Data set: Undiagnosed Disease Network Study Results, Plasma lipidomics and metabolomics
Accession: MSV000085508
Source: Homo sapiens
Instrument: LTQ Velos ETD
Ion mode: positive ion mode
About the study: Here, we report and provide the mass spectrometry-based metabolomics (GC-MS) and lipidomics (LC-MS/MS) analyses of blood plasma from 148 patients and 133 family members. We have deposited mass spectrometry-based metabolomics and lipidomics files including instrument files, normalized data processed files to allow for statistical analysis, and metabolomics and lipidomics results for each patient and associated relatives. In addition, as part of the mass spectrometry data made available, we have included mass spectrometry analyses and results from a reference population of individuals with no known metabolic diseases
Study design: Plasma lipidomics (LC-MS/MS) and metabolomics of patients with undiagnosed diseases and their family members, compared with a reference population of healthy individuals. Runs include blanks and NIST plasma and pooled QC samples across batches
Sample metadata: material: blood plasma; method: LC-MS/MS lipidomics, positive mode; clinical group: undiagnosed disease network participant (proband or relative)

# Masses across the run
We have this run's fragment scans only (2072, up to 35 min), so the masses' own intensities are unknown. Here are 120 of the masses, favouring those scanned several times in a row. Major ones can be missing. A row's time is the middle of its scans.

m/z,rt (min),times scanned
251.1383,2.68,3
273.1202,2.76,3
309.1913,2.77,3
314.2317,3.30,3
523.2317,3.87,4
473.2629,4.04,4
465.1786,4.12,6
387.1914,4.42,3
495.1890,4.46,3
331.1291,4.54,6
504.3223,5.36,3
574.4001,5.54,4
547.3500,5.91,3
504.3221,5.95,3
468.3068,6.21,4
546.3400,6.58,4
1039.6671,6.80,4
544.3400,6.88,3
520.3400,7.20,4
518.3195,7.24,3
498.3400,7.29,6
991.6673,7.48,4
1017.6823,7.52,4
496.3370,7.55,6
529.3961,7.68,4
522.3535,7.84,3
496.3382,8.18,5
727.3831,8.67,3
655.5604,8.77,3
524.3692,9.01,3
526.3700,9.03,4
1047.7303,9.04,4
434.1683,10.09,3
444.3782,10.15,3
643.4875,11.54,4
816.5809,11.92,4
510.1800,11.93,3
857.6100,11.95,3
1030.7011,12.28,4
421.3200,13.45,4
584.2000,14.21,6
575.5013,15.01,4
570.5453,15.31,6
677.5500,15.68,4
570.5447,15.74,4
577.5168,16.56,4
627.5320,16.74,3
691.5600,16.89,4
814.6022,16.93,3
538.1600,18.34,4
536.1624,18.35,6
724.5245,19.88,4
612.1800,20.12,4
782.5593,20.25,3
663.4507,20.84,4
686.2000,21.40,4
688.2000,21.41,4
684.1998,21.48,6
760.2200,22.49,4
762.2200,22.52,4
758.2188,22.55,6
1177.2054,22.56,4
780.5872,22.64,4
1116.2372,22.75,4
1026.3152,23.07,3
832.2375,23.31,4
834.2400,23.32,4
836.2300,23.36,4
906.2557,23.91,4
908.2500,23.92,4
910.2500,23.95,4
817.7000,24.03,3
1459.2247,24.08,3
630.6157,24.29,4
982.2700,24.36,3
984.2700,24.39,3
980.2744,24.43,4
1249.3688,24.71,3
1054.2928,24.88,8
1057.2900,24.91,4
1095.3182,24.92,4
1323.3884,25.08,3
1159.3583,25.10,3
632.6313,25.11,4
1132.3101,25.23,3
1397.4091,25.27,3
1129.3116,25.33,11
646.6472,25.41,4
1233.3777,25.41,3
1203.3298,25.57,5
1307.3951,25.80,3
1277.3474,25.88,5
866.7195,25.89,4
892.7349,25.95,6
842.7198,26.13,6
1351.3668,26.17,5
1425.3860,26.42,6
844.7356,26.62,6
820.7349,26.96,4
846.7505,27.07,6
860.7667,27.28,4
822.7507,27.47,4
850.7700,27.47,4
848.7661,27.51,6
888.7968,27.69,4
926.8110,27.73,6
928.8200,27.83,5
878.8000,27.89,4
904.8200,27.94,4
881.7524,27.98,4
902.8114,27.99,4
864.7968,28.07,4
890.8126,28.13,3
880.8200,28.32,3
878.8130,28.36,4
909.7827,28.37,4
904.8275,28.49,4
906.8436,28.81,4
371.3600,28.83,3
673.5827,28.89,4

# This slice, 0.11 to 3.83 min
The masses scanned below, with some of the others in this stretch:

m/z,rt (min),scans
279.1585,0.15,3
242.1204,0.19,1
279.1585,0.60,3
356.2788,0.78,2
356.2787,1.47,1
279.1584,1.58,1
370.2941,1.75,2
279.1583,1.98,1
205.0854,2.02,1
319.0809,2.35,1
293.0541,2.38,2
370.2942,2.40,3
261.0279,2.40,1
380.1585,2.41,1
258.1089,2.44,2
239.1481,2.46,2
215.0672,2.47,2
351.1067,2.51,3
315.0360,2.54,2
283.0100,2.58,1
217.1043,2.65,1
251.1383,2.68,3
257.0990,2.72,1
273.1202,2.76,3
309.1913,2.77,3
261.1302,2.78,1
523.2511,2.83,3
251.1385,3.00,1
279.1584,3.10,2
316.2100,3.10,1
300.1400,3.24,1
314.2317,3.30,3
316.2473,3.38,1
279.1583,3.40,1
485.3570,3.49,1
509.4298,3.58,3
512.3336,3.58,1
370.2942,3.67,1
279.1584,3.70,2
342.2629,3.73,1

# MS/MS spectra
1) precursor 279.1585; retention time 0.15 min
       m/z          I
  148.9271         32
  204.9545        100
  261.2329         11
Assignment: Best ion formula, uncertain: C16H23O4+. This scan alone may not settle the call. Some main peaks are unassigned, so the spectrum may be mixed.

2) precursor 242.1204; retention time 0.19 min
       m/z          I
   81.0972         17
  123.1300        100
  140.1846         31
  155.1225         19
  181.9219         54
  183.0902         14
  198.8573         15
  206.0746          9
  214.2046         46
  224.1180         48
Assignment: Best ion formula, uncertain: C12H20NO2S+. This scan alone may not settle the call. Some main peaks are unassigned, so the spectrum may be mixed.

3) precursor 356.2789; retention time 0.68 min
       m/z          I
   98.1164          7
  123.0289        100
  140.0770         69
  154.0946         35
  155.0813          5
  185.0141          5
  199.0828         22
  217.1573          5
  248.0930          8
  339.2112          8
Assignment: Best ion formula, uncertain: C20H38NO4+. This scan alone may not settle the call. Some main peaks are unassigned, so the spectrum may be mixed.

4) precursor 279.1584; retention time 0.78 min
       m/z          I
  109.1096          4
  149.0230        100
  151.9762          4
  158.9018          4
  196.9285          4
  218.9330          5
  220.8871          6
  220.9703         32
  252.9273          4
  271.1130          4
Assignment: C16H23O4+; most likely C16H22O4 as [M+H]+. No structure assigned. Confidence 0.86. Class: Benzene and substituted derivatives. This scan alone may not settle the call.
Assigned peaks:
- m/z 149.0230 C8H5O3+ (C8H18O lost)

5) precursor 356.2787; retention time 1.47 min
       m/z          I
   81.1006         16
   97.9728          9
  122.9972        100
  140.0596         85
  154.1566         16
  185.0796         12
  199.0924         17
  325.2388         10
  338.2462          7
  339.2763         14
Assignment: Best ion formula, uncertain: C20H38NO4+. This scan alone may not settle the call. Some main peaks are unassigned, so the spectrum may be mixed.

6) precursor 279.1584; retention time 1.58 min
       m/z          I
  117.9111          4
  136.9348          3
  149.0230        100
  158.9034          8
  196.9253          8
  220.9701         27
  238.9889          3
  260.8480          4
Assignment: C16H23O4+; most likely C16H22O4 as [M+H]+. No structure assigned. Confidence 0.94. Class: Benzene and substituted derivatives.
Assigned peaks:
- m/z 149.0230 C8H5O3+ (C8H18O lost)

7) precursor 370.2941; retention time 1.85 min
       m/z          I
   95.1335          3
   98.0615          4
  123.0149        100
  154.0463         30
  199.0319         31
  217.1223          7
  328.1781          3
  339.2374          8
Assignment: Best ion formula, uncertain: C21H40NO4+. This scan alone may not settle the call. Some main peaks are unassigned, so the spectrum may be mixed.

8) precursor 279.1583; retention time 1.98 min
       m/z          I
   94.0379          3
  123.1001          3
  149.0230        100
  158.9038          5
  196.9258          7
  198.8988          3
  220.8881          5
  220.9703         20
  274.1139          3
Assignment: C16H23O4+; most likely C16H22O4 as [M+H]+. No structure assigned. Confidence 0.75. Class: Benzene and substituted derivatives. This scan alone may not settle the call.
Candidates for C16H22O4 [M+H]+, with the chance of each:
- Dibutyl phthalate, CCCCOC(=O)c1ccccc1C(=O)OCCCC (0.22)
- Diisobutyl phthalate, CC(C)COC(=O)c1ccccc1C(=O)OCC(C)C (0.06)
- Octyl hydrogen phthalate, CCCCCCCCOC(=O)c1ccccc1C(=O)O (0.05)
- other (0.67)
Assigned peaks:
- m/z 149.0230 C8H5O3+ (C8H18O lost)

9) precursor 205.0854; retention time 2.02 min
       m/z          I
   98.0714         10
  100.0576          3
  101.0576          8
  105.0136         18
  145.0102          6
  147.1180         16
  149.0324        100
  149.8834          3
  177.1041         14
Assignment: Best ion formula, uncertain: C12H13O3+. This scan alone may not settle the call. Some main peaks are unassigned, so the spectrum may be mixed.

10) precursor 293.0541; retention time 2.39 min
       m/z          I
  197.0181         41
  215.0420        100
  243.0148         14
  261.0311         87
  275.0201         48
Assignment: Likely inorganic or metal-containing ion. This scan alone may not settle the call. Confidence 0.78.

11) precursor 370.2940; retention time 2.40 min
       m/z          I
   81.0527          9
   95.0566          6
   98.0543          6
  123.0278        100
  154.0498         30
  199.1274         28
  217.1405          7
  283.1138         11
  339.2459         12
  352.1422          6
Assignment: Best ion formula, uncertain: C21H40NO4+. This scan alone may not settle the call. Some main peaks are unassigned, so the spectrum may be mixed.

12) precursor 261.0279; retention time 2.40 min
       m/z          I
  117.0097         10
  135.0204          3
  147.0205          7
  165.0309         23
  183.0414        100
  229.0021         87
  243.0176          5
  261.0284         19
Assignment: Likely metal adduct ion. Confidence 0.72.

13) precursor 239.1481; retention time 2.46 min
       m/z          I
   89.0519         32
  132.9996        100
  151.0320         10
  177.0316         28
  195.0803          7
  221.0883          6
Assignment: The ion is C10H23O6+. This scan alone may not settle the call. Some main peaks are unassigned, so the spectrum may be mixed.

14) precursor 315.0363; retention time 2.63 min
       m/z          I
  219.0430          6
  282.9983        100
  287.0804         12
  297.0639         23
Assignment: Likely inorganic or metal-containing ion. This scan alone may not settle the call. Confidence 0.78.

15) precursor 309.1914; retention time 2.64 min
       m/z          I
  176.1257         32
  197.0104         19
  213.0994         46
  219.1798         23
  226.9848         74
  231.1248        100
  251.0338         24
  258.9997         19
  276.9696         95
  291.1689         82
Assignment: No confident formula. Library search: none.

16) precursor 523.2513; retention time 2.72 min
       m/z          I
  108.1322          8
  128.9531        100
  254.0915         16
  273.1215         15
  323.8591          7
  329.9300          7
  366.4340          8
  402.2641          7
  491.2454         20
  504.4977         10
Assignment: The ion is C26H36N4NaO6+. This ion alone may not settle the call.

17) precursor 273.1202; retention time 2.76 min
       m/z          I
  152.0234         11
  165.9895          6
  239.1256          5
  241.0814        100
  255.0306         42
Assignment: The ion is C13H18N2NaO3+. This ion alone may not settle the call.

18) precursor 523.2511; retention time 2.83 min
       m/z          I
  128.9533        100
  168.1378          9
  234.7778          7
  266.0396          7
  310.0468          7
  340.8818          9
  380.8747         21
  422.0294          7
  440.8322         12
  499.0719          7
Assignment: The ion is C26H36N4NaO6+. This ion alone may not settle the call. Some main peaks are unassigned, so the spectrum may be mixed.

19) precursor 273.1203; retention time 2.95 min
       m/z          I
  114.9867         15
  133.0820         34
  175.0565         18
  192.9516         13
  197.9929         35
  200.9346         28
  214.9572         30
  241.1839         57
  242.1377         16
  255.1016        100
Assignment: The ion is C13H18N2NaO3+. This ion alone may not settle the call. Some main peaks are unassigned, so the spectrum may be mixed.

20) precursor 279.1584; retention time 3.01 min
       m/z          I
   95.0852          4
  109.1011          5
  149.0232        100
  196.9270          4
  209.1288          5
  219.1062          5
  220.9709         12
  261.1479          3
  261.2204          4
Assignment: C16H23O4+; most likely C16H22O4 as [M+H]+. No structure assigned. Confidence 0.94. Class: Benzene and substituted derivatives.
Assigned peaks:
- m/z 149.0232 C8H5O3+ (C8H18O lost)
- m/z 109.1011 C8H13+ (C8H10O4 lost)

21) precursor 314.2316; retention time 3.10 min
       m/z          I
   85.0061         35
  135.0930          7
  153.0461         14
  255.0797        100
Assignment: Best ion formula, uncertain: C17H32NO4+. This scan alone may not settle the call. Some main peaks are unassigned, so the spectrum may be mixed.

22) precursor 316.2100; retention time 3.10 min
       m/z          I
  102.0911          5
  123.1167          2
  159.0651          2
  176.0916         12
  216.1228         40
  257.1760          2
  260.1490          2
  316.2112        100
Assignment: [M+H]+ of C16H29NO5; best candidate, uncertain: COC(=O)CCC(=O)OCCN1C(C)(C)CC(O)CC1(C)C. Confidence 0.64.
Candidates for C16H29NO5 [M+H]+, with the chance of each:
- COC(=O)CCC(=O)OCCN1C(C)(C)CC(O)CC1(C)C (0.64)
- C=C(CC(=O)OC)OOCCN1C(C)(C)CC(O)CC1(C)C (0.06)
- COC(=O)CCC(=O)OCCN1C(C)(C)CCC(O)C1(C)C (0.03)
- other (0.27)
Assigned peaks:
- m/z 316.2112 C16H30NO5+ precursor
- m/z 216.1228 C10H18NO4+ (C6H12O lost)
- m/z 176.0916 C7H14NO4+ (C9H16O lost)
- m/z 159.0651 C7H11O4+ (C9H19NO lost)
- m/z 123.1167 C9H15+ (C7H15NO5 lost)
- m/z 102.0911 C5H12NO+

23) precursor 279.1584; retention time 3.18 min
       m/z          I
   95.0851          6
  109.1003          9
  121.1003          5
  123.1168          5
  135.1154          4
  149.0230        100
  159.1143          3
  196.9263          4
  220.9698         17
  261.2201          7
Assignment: C16H23O4+; most likely C16H22O4 as [M+H]+. No structure assigned. Confidence 0.93. Class: Benzene and substituted derivatives.
Assigned peaks:
- m/z 149.0230 C8H5O3+ (C8H18O lost)
- m/z 123.1168 C9H15+ (C7H8O4 lost)
- m/z 121.1003 C9H13+ (C7H10O4 lost)
- m/z 109.1003 C8H13+ (C8H10O4 lost)
- m/z 95.0851 C7H11+ (C9H12O4 lost)

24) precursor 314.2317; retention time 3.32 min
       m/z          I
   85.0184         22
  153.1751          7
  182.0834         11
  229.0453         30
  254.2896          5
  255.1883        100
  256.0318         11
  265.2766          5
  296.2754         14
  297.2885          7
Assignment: The ion is C17H32NO4+. This scan alone may not settle the call. Some main peaks are unassigned, so the spectrum may be mixed.

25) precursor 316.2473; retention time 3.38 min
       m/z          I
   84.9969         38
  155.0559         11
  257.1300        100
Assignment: Best ion formula, uncertain: C17H34NO4+. This scan alone may not settle the call. Some main peaks are unassigned, so the spectrum may be mixed.

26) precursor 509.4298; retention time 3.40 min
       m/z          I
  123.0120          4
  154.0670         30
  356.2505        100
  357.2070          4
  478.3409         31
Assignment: Best ion formula, uncertain: C30H57N2O4+. This scan alone may not settle the call. Some main peaks are unassigned, so the spectrum may be mixed.

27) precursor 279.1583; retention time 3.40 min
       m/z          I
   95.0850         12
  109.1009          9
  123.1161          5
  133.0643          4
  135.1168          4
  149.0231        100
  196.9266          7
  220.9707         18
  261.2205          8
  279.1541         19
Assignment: C16H23O4+; most likely C16H22O4 as [M+H]+. No structure assigned. Confidence 0.92. Class: Benzene and substituted derivatives.
Assigned peaks:
- m/z 149.0231 C8H5O3+ (C8H18O lost)
- m/z 135.1168 C10H15+ (C6H8O4 lost)
- m/z 133.0643 C9H9O+ (C7H14O3 lost)
- m/z 123.1161 C9H15+ (C7H8O4 lost)
- m/z 109.1009 C8H13+ (C8H10O4 lost)
- m/z 95.0850 C7H11+ (C9H12O4 lost)

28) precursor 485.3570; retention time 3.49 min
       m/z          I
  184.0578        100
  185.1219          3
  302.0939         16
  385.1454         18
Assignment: The ion is C26H49N2O6+. This scan alone may not settle the call. Some main peaks are unassigned, so the spectrum may be mixed.

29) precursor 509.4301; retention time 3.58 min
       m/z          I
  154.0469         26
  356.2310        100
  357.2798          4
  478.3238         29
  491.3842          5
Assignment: Best ion formula, uncertain: C30H57N2O4+. This scan alone may not settle the call. Some main peaks are unassigned, so the spectrum may be mixed.

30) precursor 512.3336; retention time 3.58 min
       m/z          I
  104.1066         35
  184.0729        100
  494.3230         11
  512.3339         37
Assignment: A weak lead: LPC 16:0;O, C24H50NO8P, [M+H]+. Confidence 0.99.
Assigned peaks:
- m/z 512.3339 C24H51NO8P+ precursor
- m/z 494.3230 C24H49NO7P+ (H2O lost)
- m/z 184.0729 C5H15NO4P+
- m/z 104.1066 C5H14NO+

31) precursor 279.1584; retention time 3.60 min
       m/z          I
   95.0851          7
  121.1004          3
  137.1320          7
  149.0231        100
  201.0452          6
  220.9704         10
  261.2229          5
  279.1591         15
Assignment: C16H23O4+; most likely C16H22O4 as [M+H]+. No structure assigned. Confidence 0.87. Class: Benzene and substituted derivatives.
Assigned peaks:
- m/z 279.1591 C16H23O4+ precursor
- m/z 149.0231 C8H5O3+ (C8H18O lost)
- m/z 137.1320 C10H17+ (C6H6O4 lost)
- m/z 95.0851 C7H11+ (C9H12O4 lost)

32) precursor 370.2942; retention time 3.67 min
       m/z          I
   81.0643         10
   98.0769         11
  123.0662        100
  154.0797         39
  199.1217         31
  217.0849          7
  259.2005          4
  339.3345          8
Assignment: Best ion formula, uncertain: C21H40NO4+. This scan alone may not settle the call.

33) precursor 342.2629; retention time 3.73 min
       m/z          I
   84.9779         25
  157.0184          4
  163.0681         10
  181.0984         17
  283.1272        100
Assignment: Best ion formula, uncertain: C19H36NO4+. This scan alone may not settle the call. Some main peaks are unassigned, so the spectrum may be mixed.

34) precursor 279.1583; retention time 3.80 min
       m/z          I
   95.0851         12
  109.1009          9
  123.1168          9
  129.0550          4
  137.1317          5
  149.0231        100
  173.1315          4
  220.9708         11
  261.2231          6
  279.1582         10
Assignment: C16H23O4+; most likely C16H22O4 as [M+H]+. No structure assigned. Confidence 0.95. Class: Benzene and substituted derivatives.
Assigned peaks:
- m/z 279.1582 C16H23O4+ precursor
- m/z 149.0231 C8H5O3+ (C8H18O lost)
- m/z 137.1317 C10H17+ (C6H6O4 lost)
- m/z 129.0550 C6H9O3+ (C10H14O lost)
- m/z 123.1168 C9H15+ (C7H8O4 lost)
- m/z 109.1009 C8H13+ (C8H10O4 lost)
- m/z 95.0851 C7H11+ (C9H12O4 lost)

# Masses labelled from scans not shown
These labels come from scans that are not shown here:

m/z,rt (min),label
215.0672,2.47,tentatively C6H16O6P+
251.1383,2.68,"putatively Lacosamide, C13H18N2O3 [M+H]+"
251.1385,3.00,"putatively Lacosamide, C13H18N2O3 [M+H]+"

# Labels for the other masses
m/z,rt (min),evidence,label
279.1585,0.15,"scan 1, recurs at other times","tentatively C16H23O4+ (the spectrum may be mixed) (perhaps background, or a peak's tail)"
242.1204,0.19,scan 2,tentatively C12H20NO2S+ (the spectrum may be mixed)
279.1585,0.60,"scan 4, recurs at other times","probably C16H22O4 [M+H]+ (perhaps background, or a peak's tail)"
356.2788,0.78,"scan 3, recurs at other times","tentatively C20H38NO4+ (the spectrum may be mixed) (perhaps background, or a peak's tail)"
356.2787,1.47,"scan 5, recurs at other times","tentatively C20H38NO4+ (the spectrum may be mixed) (perhaps background, or a peak's tail)"
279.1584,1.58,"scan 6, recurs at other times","probably C16H22O4 [M+H]+ (perhaps background, or a peak's tail)"
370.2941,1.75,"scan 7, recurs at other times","tentatively C21H40NO4+ (the spectrum may be mixed) (perhaps background, or a peak's tail)"
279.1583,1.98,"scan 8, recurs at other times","probably C16H22O4 [M+H]+ (perhaps background, or a peak's tail)"
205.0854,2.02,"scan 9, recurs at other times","tentatively C12H13O3+ (the spectrum may be mixed) (perhaps background, or a peak's tail)"
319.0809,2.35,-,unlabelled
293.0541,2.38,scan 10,probably an inorganic or metal-containing ion
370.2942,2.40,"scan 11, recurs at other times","tentatively C21H40NO4+ (the spectrum may be mixed) (perhaps background, or a peak's tail)"
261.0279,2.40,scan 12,probably a metal adduct ion
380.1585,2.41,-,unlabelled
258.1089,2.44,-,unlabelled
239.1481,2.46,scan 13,probably C10H23O6+ (the spectrum may be mixed)
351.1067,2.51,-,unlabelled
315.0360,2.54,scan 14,probably an inorganic or metal-containing ion
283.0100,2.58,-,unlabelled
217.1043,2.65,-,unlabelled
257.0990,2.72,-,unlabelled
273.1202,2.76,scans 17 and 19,probably C13H18N2NaO3+
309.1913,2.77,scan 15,unlabelled
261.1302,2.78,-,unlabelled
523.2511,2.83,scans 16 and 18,probably C26H36N4NaO6+
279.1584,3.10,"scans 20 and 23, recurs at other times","probably C16H22O4 [M+H]+ (perhaps background, or a peak's tail)"
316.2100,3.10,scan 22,"tentatively COC(=O)CCC(=O)OCCN1C(C)(C)CC(O)CC1(C)C, C16H29NO5 [M+H]+, usually a lab contaminant"
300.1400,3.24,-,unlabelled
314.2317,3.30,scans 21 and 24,tentatively C17H32NO4+ (the spectrum may be mixed)
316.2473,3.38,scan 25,tentatively C17H34NO4+ (the spectrum may be mixed)
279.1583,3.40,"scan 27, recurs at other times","probably C16H22O4 [M+H]+ (perhaps background, or a peak's tail)"
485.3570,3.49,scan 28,probably C26H49N2O6+ (the spectrum may be mixed)
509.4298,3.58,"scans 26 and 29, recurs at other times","tentatively C30H57N2O4+ (the spectrum may be mixed) (perhaps background, or a peak's tail)"
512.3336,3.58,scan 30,"tentatively LPC 16:0;O, C24H50NO8P [M+H]+"
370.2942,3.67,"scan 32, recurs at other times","tentatively C21H40NO4+ (perhaps background, or a peak's tail)"
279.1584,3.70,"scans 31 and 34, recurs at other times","probably C16H22O4 [M+H]+ (perhaps background, or a peak's tail)"
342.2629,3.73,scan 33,tentatively C19H36NO4+ (the spectrum may be mixed)